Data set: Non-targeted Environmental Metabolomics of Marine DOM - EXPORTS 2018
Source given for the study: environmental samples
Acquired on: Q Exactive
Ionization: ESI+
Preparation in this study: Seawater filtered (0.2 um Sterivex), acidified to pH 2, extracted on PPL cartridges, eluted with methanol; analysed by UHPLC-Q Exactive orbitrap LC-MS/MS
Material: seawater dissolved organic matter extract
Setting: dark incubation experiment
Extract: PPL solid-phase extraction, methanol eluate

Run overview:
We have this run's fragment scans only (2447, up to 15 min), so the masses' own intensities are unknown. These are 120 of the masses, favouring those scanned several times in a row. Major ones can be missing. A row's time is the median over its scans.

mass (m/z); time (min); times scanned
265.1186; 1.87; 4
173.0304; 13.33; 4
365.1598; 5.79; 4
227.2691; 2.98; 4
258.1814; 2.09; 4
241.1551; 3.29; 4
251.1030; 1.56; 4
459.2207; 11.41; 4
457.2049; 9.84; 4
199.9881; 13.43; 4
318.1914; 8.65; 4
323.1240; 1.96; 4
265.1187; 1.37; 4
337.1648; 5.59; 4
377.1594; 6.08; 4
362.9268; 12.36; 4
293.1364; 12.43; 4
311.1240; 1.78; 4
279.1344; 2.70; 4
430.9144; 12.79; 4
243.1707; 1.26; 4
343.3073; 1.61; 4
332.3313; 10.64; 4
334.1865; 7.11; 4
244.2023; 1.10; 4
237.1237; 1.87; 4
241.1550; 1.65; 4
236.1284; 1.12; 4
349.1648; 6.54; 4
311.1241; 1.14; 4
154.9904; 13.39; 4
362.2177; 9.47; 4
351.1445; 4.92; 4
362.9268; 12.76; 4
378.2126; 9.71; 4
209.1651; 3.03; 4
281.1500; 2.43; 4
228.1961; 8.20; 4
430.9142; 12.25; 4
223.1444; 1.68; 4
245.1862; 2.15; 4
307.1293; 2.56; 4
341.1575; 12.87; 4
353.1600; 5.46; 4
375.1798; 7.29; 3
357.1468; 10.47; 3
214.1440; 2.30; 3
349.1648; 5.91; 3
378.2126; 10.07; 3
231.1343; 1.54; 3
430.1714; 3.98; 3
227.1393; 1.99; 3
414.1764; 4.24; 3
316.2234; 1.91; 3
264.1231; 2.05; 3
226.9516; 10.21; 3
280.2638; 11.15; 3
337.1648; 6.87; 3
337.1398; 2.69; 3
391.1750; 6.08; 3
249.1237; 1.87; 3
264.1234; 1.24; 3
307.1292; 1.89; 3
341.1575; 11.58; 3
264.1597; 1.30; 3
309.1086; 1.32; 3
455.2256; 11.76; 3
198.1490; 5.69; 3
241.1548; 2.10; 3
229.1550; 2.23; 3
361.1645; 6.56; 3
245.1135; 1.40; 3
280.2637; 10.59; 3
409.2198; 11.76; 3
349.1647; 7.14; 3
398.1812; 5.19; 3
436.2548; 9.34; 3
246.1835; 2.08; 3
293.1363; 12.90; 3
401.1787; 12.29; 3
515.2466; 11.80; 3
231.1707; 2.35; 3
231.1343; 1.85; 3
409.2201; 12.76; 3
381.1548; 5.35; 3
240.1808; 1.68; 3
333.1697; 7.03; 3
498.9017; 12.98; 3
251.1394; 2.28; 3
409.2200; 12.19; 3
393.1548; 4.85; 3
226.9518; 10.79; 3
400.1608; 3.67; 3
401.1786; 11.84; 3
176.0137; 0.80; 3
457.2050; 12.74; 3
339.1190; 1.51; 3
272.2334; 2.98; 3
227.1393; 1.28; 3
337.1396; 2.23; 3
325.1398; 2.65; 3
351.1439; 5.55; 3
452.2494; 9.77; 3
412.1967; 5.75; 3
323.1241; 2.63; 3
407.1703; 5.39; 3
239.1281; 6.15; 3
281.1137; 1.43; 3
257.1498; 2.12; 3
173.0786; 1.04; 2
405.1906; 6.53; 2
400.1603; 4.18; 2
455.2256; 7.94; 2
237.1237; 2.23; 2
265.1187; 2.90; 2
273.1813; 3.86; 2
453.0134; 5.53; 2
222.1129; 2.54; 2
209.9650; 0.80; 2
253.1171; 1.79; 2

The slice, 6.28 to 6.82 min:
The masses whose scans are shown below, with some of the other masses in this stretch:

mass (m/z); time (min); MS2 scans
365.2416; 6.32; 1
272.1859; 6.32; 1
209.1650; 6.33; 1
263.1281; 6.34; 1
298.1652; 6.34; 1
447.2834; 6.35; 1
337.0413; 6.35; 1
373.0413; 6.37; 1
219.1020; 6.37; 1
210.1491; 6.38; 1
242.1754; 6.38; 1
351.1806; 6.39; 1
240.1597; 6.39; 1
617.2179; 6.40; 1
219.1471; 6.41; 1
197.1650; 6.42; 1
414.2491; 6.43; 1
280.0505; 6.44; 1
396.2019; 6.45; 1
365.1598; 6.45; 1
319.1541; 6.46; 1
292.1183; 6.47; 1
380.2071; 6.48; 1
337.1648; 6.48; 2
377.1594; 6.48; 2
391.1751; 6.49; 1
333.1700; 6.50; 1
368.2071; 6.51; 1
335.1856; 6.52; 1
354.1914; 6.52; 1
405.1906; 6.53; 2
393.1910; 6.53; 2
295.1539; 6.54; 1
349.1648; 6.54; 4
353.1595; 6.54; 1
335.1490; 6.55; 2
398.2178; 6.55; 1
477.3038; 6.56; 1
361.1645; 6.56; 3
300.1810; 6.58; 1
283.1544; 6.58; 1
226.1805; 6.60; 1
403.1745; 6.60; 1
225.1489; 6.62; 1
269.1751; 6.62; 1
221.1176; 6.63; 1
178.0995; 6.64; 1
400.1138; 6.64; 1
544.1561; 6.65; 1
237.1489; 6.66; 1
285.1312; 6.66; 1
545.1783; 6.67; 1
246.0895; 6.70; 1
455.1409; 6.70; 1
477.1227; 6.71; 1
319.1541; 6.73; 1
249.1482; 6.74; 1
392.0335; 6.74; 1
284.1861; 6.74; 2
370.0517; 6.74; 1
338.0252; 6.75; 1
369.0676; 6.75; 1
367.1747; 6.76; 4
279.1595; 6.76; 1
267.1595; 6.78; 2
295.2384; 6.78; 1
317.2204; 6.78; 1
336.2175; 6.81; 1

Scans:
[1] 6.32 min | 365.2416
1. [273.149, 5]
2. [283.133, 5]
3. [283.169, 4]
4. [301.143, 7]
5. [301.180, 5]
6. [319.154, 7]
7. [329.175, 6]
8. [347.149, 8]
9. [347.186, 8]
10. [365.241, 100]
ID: Best ion formula, uncertain: C18H34N2NaO4+. Another ion of the same compound would help confirm this.

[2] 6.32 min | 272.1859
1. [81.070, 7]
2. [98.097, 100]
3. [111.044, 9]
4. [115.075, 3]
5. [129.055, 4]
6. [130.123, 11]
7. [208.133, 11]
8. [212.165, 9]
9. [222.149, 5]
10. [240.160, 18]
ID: C14H26NO4+; most likely C14H25NO4 as [M+H]+. No structure assigned. (p = 0.86). Likely class: Fatty Acyls.
Annotated peaks: m/z 240.160 C13H22NO3+; m/z 222.149 C13H20NO2+; m/z 212.165 C12H22NO2+; m/z 208.133 C12H18NO2+; m/z 130.123 C7H16NO+; m/z 111.044 C6H7O2+; m/z 98.097 C6H12N+; m/z 81.070 C6H9+

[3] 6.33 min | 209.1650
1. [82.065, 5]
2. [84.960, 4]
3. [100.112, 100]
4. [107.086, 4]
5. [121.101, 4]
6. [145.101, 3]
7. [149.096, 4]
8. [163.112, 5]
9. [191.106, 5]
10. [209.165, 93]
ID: C12H21N2O+; most likely C12H20N2O as [M+H]+. No structure assigned. (p = 0.80).
Annotated peaks: m/z 209.165 C12H21N2O+ precursor; m/z 163.112 C11H15O+; m/z 149.096 C10H13O+; m/z 100.112 C6H14N+; m/z 82.065 C5H8N+

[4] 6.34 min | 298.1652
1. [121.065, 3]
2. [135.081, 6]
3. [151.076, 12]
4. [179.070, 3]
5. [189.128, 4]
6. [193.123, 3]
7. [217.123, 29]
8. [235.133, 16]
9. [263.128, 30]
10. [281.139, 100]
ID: C15H24NO5+; most likely C15H20O5 as [M+NH4]+. No structure assigned. (p = 1.00).
Annotated peaks: m/z 281.139 C15H21O5+; m/z 263.128 C15H19O4+; m/z 235.133 C14H19O3+; m/z 217.123 C14H17O2+; m/z 151.076 C9H11O2+; m/z 135.081 C9H11O+

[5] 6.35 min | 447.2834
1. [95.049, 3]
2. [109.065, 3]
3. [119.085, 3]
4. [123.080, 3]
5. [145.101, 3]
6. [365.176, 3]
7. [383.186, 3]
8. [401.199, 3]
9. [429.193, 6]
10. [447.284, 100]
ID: Best ion formula, uncertain: C23H40N2NaO5+. Another ion of the same compound would help confirm this. (p = 0.77).
Annotated peaks: m/z 447.284 C23H40N2NaO5+ precursor; m/z 145.101 C11H13+; m/z 119.085 C9H11+; m/z 109.065 C7H9O+; m/z 95.049 C6H7O+

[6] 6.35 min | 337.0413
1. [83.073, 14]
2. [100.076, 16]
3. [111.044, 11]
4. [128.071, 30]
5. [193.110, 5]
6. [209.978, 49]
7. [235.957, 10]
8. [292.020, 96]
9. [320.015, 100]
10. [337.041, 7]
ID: Losses from the precursor: NH3 to 320.015, CH3NO to 292.020. Fragments with one fitting formula: 128.071 C6H10NO2+, 111.044 C6H7O2+, 100.076 C5H10NO+. Tentative formulas, best first: C15H14ClN2O3S+ 0.48; C8H15N2NaO9P+ 0.43.

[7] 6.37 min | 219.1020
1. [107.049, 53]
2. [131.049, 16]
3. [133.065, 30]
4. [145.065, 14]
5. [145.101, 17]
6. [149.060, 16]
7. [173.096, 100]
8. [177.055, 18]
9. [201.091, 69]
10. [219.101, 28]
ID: The ion is C13H15O3+. (p = 1.00).
Annotated peaks: m/z 219.101 C13H15O3+ precursor; m/z 201.091 C13H13O2+; m/z 177.055 C10H9O3+; m/z 173.096 C12H13O+; m/z 149.060 C9H9O2+; m/z 145.101 C11H13+; m/z 145.065 C10H9O+; m/z 133.065 C9H9O+; m/z 131.049 C9H7O+; m/z 107.049 C7H7O+

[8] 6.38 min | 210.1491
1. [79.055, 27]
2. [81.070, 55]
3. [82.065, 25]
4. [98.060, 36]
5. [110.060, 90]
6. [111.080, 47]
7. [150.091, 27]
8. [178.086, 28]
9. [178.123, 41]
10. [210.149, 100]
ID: The ion is C12H20NO2+. (p = 1.00).
Annotated peaks: m/z 210.149 C12H20NO2+ precursor; m/z 178.123 C11H16NO+; m/z 150.091 C9H12NO+; m/z 111.080 C7H11O+; m/z 110.060 C6H8NO+; m/z 98.060 C5H8NO+; m/z 82.065 C5H8N+; m/z 81.070 C6H9+; m/z 79.055 C6H7+

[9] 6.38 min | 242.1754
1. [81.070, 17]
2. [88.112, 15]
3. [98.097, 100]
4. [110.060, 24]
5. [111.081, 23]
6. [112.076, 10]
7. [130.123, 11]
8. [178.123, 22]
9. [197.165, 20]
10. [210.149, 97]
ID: The ion is C13H24NO3+. (p = 0.98).
Annotated peaks: m/z 210.149 C12H20NO2+; m/z 178.123 C11H16NO+; m/z 130.123 C7H16NO+; m/z 112.076 C6H10NO+; m/z 111.081 C7H11O+; m/z 110.060 C6H8NO+; m/z 98.097 C6H12N+; m/z 88.112 C5H14N+; m/z 81.070 C6H9+

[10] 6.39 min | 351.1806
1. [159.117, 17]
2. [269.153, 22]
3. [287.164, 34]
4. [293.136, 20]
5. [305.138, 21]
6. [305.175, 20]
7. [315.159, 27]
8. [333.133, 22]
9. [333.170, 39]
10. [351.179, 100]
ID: C19H27O6+; most likely C19H26O6 as [M+H]+. No structure assigned. (p = 0.92).
Annotated peaks: m/z 351.179 C19H27O6+ precursor; m/z 333.170 C19H25O5+; m/z 315.159 C19H23O4+; m/z 305.175 C18H25O4+; m/z 305.138 C17H21O5+; m/z 287.164 C18H23O3+; m/z 269.153 C18H21O2+; m/z 159.117 C12H15+

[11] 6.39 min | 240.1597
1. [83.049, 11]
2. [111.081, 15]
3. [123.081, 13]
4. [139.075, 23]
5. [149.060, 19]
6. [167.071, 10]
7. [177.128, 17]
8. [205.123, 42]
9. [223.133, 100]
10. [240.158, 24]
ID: The ion is C13H22NO3+. (p = 1.00).
Annotated peaks: m/z 240.158 C13H22NO3+ precursor; m/z 223.133 C13H19O3+; m/z 205.123 C13H17O2+; m/z 177.128 C12H17O+; m/z 167.071 C9H11O3+; m/z 139.075 C8H11O2+; m/z 111.081 C7H11O+; m/z 83.049 C5H7O+

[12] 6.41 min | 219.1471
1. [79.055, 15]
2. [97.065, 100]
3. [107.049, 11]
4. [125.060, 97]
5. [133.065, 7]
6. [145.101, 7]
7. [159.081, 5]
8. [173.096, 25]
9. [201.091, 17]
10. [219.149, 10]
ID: The ion is C11H20N2NaO+. Another ion of the same compound would help confirm this.

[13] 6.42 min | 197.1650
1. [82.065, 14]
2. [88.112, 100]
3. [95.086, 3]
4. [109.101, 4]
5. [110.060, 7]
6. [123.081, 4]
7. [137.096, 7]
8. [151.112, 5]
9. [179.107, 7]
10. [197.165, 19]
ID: C11H21N2O+; most likely C11H20N2O as [M+H]+. No structure assigned. (p = 0.77).
Annotated peaks: m/z 197.165 C11H21N2O+ precursor; m/z 151.112 C10H15O+; m/z 137.096 C9H13O+; m/z 110.060 C6H8NO+; m/z 109.101 C8H13+; m/z 88.112 C5H14N+; m/z 82.065 C5H8N+

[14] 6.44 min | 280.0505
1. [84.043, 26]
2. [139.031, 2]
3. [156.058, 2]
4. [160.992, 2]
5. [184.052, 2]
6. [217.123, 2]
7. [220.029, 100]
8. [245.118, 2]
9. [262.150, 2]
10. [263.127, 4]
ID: Losses from the precursor: C2H4O2 to 220.029.

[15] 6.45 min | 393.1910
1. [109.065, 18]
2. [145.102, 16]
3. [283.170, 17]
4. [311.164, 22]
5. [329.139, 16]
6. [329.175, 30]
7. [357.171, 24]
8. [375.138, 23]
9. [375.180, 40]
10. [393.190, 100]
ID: C21H29O7+; most likely C21H28O7 as [M+H]+. No structure assigned. (p = 0.87). Likely class: Prenol lipids.
Annotated peaks: m/z 393.190 C21H29O7+ precursor; m/z 375.180 C21H27O6+; m/z 357.171 C21H25O5+; m/z 329.175 C20H25O4+; m/z 329.139 C19H21O5+; m/z 311.164 C20H23O3+; m/z 283.170 C19H23O2+; m/z 145.102 C11H13+; m/z 109.065 C7H9O+

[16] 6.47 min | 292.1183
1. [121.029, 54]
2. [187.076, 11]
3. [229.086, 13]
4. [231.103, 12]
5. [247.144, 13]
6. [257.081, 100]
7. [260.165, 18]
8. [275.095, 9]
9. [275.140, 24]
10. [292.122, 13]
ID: C15H18NO5+; most likely C15H14O5 as [M+NH4]+. No structure assigned. (p = 0.95).
Annotated peaks: m/z 257.081 C15H13O4+; m/z 231.103 C14H15O3+; m/z 229.086 C14H13O3+; m/z 187.076 C12H11O2+; m/z 121.029 C7H5O2+

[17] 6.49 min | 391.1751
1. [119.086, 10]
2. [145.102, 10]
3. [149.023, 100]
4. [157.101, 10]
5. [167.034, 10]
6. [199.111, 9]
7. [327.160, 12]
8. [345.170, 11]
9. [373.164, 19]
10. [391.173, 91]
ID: C21H27O7+; most likely C21H26O7 as [M+H]+. No structure assigned. (p = 0.78).
Annotated peaks: m/z 391.173 C21H27O7+ precursor; m/z 373.164 C21H25O6+; m/z 345.170 C20H25O5+; m/z 327.160 C20H23O4+; m/z 199.111 C14H15O+; m/z 167.034 C8H7O4+; m/z 157.101 C12H13+; m/z 149.023 C8H5O3+; m/z 145.102 C11H13+; m/z 119.086 C9H11+

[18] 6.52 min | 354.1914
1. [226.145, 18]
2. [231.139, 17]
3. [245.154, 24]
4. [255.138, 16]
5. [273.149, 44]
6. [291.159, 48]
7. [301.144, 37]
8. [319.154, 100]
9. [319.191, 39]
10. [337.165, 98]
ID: C18H28NO6+; most likely C18H24O6 as [M+NH4]+. No structure assigned. (p = 0.96).
Annotated peaks: m/z 337.165 C18H25O6+; m/z 319.154 C18H23O5+; m/z 301.144 C18H21O4+; m/z 291.159 C17H23O4+; m/z 273.149 C17H21O3+; m/z 255.138 C17H19O2+; m/z 245.154 C16H21O2+; m/z 231.139 C15H19O2+; m/z 226.145 C12H20NO3+

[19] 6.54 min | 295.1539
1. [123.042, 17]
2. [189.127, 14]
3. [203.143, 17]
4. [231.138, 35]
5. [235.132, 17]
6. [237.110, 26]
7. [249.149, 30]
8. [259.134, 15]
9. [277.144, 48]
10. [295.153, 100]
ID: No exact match. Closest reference: artemisinin, CC1CCC2C(C)C(=O)OC3OC4(C)CCC1C32OO4 ([M+H-H2O]+ 265.1434), shifted by +30.0106 (+CH2O). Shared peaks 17, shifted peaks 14. Ion formula C16H23O5+. Treat the relationship as a lead only.
Annotated peaks: m/z 295.153 C16H23O5+ precursor; m/z 277.144 C16H21O4+; m/z 259.134 C16H19O3+; m/z 249.149 C15H21O3+; m/z 235.132 C14H19O3+; m/z 231.138 C15H19O2+; m/z 203.143 C14H19O+; m/z 189.127 C13H17O+

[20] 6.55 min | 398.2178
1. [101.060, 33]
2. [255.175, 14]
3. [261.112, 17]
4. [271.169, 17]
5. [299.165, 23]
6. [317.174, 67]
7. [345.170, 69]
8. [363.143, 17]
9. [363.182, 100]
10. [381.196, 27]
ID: C20H32NO7+; most likely C20H28O7 as [M+NH4]+. No structure assigned. (p = 0.98).
Annotated peaks: m/z 363.182 C20H27O6+; m/z 345.170 C20H25O5+; m/z 317.174 C19H25O4+; m/z 299.165 C19H23O3+; m/z 271.169 C18H23O2+; m/z 255.175 C18H23O+; m/z 101.060 C5H9O2+

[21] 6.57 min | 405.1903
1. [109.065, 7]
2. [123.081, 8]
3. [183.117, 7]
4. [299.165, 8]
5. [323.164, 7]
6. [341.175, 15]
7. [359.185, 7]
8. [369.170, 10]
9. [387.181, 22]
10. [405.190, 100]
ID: Best ion formula, uncertain: C22H29O7+. (p = 0.83).
Annotated peaks: m/z 405.190 C22H29O7+ precursor; m/z 387.181 C22H27O6+; m/z 369.170 C22H25O5+; m/z 359.185 C21H27O5+; m/z 341.175 C21H25O4+; m/z 323.164 C21H23O3+; m/z 299.165 C19H23O3+; m/z 183.117 C14H15+; m/z 109.065 C7H9O+

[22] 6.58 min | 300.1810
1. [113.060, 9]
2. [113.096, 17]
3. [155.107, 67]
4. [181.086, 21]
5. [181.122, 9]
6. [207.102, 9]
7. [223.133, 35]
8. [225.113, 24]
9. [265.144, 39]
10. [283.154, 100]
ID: C15H26NO5+; most likely C15H22O5 as [M+NH4]+. No structure assigned. (p = 0.99).
Annotated peaks: m/z 283.154 C15H23O5+; m/z 265.144 C15H21O4+; m/z 225.113 C12H17O4+; m/z 223.133 C13H19O3+; m/z 207.102 C12H15O3+; m/z 181.122 C11H17O2+; m/z 181.086 C10H13O3+; m/z 155.107 C9H15O2+; m/z 113.096 C7H13O+; m/z 113.060 C6H9O2+

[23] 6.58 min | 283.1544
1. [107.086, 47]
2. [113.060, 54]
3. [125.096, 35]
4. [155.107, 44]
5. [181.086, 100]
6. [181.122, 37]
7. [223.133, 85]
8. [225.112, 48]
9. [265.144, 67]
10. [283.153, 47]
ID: Comes out with scan 22, and together they fit one molecule, C15H22O5, as [M+NH4]+ there and [M+H]+ here. The ion is then C15H23O5+.
Annotated peaks: m/z 283.153 C15H23O5+ precursor; m/z 265.144 C15H21O4+; m/z 225.112 C12H17O4+; m/z 223.133 C13H19O3+; m/z 181.122 C11H17O2+; m/z 181.086 C10H13O3+; m/z 155.107 C9H15O2+; m/z 125.096 C8H13O+; m/z 113.060 C6H9O2+; m/z 107.086 C8H11+

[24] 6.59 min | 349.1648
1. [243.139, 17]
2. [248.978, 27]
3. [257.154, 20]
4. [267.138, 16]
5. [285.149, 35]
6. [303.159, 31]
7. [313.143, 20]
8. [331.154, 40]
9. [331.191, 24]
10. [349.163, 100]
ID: The ion is C19H25O6+. (p = 1.00).
Annotated peaks: m/z 349.163 C19H25O6+ precursor; m/z 331.154 C19H23O5+; m/z 313.143 C19H21O4+; m/z 303.159 C18H23O4+; m/z 285.149 C18H21O3+; m/z 267.138 C18H19O2+; m/z 257.154 C17H21O2+; m/z 243.139 C16H19O2+

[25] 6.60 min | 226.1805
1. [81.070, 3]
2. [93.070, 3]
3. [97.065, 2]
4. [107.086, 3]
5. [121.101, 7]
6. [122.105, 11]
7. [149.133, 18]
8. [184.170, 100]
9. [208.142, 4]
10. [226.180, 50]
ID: The ion is C13H24NO2+. (p = 1.00).
Annotated peaks: m/z 226.180 C13H24NO2+ precursor; m/z 184.170 C11H22NO+; m/z 149.133 C11H17+; m/z 121.101 C9H13+
Candidates, with the chance of each: 11-acetamidoundecanoic acid, CC(=O)NCCCCCCCCCCC(=O)O as [M+H-H2O]+: 42%; 1-acetyl-azacyclododecan-2-one, CC(=O)N1CCCCCCCCCCC1=O as [M+H]+: 4%; other: 54%

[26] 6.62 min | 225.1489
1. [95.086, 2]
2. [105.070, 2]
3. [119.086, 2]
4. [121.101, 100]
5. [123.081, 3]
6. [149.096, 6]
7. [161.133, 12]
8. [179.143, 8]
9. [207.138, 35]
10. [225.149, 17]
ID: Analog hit: 2-Methyl-3-methoxy-4-phenylbutyric acid | COC(Cc1ccccc1)C(C)C(=O)O | [M+H]+ | delta +16.0313 | +CH4. 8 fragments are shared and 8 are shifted. So [M+H]+ of C13H20O3. Treat the relationship as a lead only.
Annotated peaks: m/z 225.149 C13H21O3+ precursor; m/z 207.138 C13H19O2+; m/z 179.143 C12H19O+; m/z 161.133 C12H17+; m/z 149.096 C10H13O+; m/z 121.101 C9H13+; m/z 119.086 C9H11+; m/z 105.070 C8H9+; m/z 95.086 C7H11+

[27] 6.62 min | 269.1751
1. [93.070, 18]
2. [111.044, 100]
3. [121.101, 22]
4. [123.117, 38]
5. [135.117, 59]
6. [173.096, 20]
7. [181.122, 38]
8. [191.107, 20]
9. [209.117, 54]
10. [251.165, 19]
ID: The ion is C15H25O4+. (p = 1.00).
Annotated peaks: m/z 251.165 C15H23O3+; m/z 209.117 C12H17O3+; m/z 191.107 C12H15O2+; m/z 181.122 C11H17O2+; m/z 173.096 C12H13O+; m/z 135.117 C10H15+; m/z 123.117 C9H15+; m/z 121.101 C9H13+; m/z 111.044 C6H7O2+; m/z 93.070 C7H9+

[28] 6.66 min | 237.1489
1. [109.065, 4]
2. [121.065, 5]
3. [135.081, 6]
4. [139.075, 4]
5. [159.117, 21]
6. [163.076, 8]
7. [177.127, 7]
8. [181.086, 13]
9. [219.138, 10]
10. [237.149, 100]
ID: C14H21O3+; most likely C14H20O3 as [M+H]+. No structure assigned. (p = 0.90).
Annotated peaks: m/z 237.149 C14H21O3+ precursor; m/z 219.138 C14H19O2+; m/z 181.086 C10H13O3+; m/z 177.127 C12H17O+; m/z 163.076 C10H11O2+; m/z 159.117 C12H15+; m/z 139.075 C8H11O2+; m/z 135.081 C9H11O+; m/z 121.065 C8H9O+; m/z 109.065 C7H9O+

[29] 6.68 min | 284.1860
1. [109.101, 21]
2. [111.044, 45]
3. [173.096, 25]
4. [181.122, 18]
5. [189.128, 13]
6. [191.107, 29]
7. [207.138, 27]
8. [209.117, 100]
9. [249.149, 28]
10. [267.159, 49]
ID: C15H26NO4+; most likely C15H22O4 as [M+NH4]+. No structure assigned. (p = 1.00).
Annotated peaks: m/z 267.159 C15H23O4+; m/z 249.149 C15H21O3+; m/z 209.117 C12H17O3+; m/z 207.138 C13H19O2+; m/z 191.107 C12H15O2+; m/z 189.128 C13H17O+; m/z 181.122 C11H17O2+; m/z 173.096 C12H13O+; m/z 111.044 C6H7O2+; m/z 109.101 C8H13+

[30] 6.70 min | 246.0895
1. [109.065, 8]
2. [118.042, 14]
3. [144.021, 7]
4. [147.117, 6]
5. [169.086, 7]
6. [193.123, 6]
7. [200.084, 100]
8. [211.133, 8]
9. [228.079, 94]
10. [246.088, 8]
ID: Losses from the precursor: H2O to 228.079, CH2O2 to 200.084. Tentative formulas, best first: C10H17NO4P+ 0.53; C11H17ClNO3+ 0.41. Top candidate: [M+H]+ of C10H16NO4P. If C10H17NO4P+: peaks explained: 228.079 C10H15NO3P+, 109.065 C7H9O+.

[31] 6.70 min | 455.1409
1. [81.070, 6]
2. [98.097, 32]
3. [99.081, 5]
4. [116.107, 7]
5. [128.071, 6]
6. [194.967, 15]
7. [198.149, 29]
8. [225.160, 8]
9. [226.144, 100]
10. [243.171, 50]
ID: Fragments with one fitting formula: 128.071 C6H10NO2+, 116.107 C6H14NO+, 98.097 C6H12N+, 81.070 C6H9+.

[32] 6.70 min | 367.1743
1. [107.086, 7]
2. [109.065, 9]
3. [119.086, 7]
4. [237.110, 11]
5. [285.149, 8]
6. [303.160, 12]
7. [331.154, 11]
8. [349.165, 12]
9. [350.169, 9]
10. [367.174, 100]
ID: C19H27O7+; most likely C19H26O7 as [M+H]+. No structure assigned. (p = 0.90).
Annotated peaks: m/z 367.174 C19H27O7+ precursor; m/z 349.165 C19H25O6+; m/z 331.154 C19H23O5+; m/z 303.160 C18H23O4+; m/z 285.149 C18H21O3+; m/z 119.086 C9H11+; m/z 109.065 C7H9O+; m/z 107.086 C8H11+

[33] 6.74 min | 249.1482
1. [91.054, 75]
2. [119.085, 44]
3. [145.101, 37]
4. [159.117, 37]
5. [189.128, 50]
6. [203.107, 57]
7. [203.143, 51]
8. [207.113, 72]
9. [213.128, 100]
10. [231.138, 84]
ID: Appears at about the same time as scan 29, and together they fit one molecule, C15H22O4, as [M+NH4]+ there and [M+H-H2O]+ here. The ion is then C15H21O3+.
Annotated peaks: m/z 231.138 C15H19O2+; m/z 213.128 C15H17O+; m/z 203.143 C14H19O+; m/z 203.107 C13H15O2+; m/z 189.128 C13H17O+; m/z 159.117 C12H15+; m/z 145.101 C11H13+; m/z 119.085 C9H11+; m/z 91.054 C7H7+

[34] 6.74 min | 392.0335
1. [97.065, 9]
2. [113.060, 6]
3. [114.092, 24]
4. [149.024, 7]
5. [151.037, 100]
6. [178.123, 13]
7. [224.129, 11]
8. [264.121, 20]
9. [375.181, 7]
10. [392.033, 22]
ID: Fragments with one fitting formula: 114.092 C6H12NO+, 113.060 C6H9O2+, 97.065 C6H9O+.

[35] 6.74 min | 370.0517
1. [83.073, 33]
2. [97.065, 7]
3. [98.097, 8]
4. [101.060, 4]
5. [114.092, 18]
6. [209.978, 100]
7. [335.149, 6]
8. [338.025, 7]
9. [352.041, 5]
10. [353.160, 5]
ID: Reads as metal adduct ion. (p = 0.50)

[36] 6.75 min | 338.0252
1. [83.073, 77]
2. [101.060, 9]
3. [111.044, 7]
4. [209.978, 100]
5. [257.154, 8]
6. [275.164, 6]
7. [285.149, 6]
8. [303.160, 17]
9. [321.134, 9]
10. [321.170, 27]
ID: Fragments with one fitting formula: 111.044 C6H7O2+, 101.060 C5H9O2+. Tentative formulas, best first: C15H13ClNO4S+ 0.19.

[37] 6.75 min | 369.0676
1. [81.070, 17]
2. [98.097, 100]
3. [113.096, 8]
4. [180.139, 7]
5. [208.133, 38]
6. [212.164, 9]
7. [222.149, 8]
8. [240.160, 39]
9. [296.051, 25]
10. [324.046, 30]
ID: Losses from the precursor: CH3NO to 324.046. Fragments with one fitting formula: 113.096 C7H13O+, 98.097 C6H12N+, 81.070 C6H9+.

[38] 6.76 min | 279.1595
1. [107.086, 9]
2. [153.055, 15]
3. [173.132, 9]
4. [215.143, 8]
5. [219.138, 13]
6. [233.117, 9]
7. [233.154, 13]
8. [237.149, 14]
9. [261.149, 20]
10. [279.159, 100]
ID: The ion is C16H23O4+. (p = 1.00).
Annotated peaks: m/z 279.159 C16H23O4+ precursor; m/z 261.149 C16H21O3+; m/z 237.149 C14H21O3+; m/z 233.154 C15H21O2+; m/z 233.117 C14H17O3+; m/z 219.138 C14H19O2+; m/z 215.143 C15H19O+; m/z 173.132 C13H17+; m/z 153.055 C8H9O3+; m/z 107.086 C8H11+

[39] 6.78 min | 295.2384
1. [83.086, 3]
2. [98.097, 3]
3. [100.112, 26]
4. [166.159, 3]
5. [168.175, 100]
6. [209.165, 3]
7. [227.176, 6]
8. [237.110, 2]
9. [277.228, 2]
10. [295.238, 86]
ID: The ion is C17H31N2O2+. (p = 0.97).
Annotated peaks: m/z 295.238 C17H31N2O2+ precursor; m/z 227.176 C12H23N2O2+; m/z 168.175 C11H22N+; m/z 100.112 C6H14N+

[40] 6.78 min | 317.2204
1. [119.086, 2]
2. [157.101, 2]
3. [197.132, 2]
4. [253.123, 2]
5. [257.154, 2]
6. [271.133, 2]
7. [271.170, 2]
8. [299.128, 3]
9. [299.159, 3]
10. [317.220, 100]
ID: The ion is C17H30N2NaO2+. Another ion of the same compound would help confirm this. (p = 0.95).
Annotated peaks: m/z 317.220 C17H30N2NaO2+ precursor; m/z 197.132 C15H17+; m/z 157.101 C12H13+; m/z 119.086 C9H11+

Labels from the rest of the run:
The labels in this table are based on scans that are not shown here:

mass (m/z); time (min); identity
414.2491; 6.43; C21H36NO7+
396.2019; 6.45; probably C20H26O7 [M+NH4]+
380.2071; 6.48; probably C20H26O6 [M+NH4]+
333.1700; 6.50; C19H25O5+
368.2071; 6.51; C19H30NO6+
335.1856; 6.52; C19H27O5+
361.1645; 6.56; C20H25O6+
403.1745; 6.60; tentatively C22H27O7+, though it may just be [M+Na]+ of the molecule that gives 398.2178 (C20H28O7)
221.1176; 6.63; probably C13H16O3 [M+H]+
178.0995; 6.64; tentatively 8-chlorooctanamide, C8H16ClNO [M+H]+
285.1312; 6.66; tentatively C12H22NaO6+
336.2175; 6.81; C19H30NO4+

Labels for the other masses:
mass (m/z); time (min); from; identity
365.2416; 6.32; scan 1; tentatively C18H34N2NaO4+
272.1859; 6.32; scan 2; probably C14H25NO4 [M+H]+
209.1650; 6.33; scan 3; probably C12H20N2O [M+H]+
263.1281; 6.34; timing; probably [M+H-H2O]+ of the molecule that gives 298.1652 (C15H20O5)
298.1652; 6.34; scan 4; probably C15H20O5 [M+NH4]+
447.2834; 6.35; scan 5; tentatively C23H40N2NaO5+
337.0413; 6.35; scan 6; not assigned
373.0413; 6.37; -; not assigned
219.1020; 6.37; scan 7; C13H15O3+
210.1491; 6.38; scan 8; C12H20NO2+
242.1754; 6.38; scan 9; C13H24NO3+
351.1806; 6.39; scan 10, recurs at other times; probably C19H26O6 [M+H]+ (perhaps background, or a peak's tail)
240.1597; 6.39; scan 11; C13H22NO3+
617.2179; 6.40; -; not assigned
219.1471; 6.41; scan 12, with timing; probably [M+Na]+ of the molecule that gives 197.1650 (C11H20N2O)
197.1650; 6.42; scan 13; probably C11H20N2O [M+H]+
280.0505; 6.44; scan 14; not assigned
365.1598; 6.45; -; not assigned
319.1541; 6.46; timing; probably [M+H-H2O]+ of the molecule that gives 354.1914 (C18H24O6)
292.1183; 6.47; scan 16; probably C15H14O5 [M+NH4]+
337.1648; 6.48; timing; probably [M+H]+ of the molecule that gives 354.1914 (C18H24O6)
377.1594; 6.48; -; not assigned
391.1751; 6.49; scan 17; probably C21H26O7 [M+H]+
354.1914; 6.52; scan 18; probably C18H24O6 [M+NH4]+
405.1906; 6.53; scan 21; tentatively C22H29O7+
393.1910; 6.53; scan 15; probably C21H28O7 [M+H]+
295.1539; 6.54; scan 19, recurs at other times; C16H23O5+ (perhaps background, or a peak's tail)
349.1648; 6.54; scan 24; C19H25O6+
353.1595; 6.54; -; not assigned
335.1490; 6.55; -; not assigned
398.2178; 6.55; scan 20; probably C20H28O7 [M+NH4]+
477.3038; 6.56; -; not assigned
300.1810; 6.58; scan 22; probably C15H22O5 [M+NH4]+
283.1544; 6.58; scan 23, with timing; probably [M+H]+ of the molecule that gives 300.1810 (C15H22O5)
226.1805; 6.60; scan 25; C13H24NO2+
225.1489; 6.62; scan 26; probably C13H20O3 [M+H]+
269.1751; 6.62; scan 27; C15H25O4+
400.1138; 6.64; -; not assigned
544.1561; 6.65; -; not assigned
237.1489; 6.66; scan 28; probably C14H20O3 [M+H]+
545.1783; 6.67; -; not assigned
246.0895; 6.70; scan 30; not assigned
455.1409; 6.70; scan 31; not assigned
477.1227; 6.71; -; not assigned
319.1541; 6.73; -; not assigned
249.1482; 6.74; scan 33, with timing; probably [M+H-H2O]+ of the molecule that gives 284.1861 (C15H22O4)
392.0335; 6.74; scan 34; not assigned
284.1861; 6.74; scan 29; probably C15H22O4 [M+NH4]+
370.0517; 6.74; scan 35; probably a metal adduct ion
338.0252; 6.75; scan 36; not assigned
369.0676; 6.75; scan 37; not assigned
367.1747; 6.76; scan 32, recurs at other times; probably C19H26O7 [M+H]+ (perhaps background, or a peak's tail)
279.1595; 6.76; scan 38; C16H23O4+
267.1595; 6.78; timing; probably [M+H]+ of the molecule that gives 284.1861 (C15H22O4)
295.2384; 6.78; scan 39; C17H31N2O2+
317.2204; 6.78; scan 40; probably C17H30N2NaO2+

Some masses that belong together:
- At 6.34 min, 2 masses probably come from one molecule, C15H20O5: 298.1652 [M+NH4]+ and 263.1281 [M+H-H2O]+.
- At 6.42 min, 2 masses probably come from one molecule, C11H20N2O: 197.1650 [M+H]+ and 219.1471 [M+Na]+.
- At 6.52 min, 3 masses probably come from one molecule, C18H24O6: 354.1914 [M+NH4]+, 337.1648 [M+H]+ and 319.1541 [M+H-H2O]+.
- At 6.58 min, 2 masses probably come from one molecule, C15H22O5: 300.1810 [M+NH4]+ and 283.1544 [M+H]+.
- At 6.74 min, 3 masses probably come from one molecule, C15H22O4: 284.1861 [M+NH4]+, 267.1595 [M+H]+ and 249.1482 [M+H-H2O]+.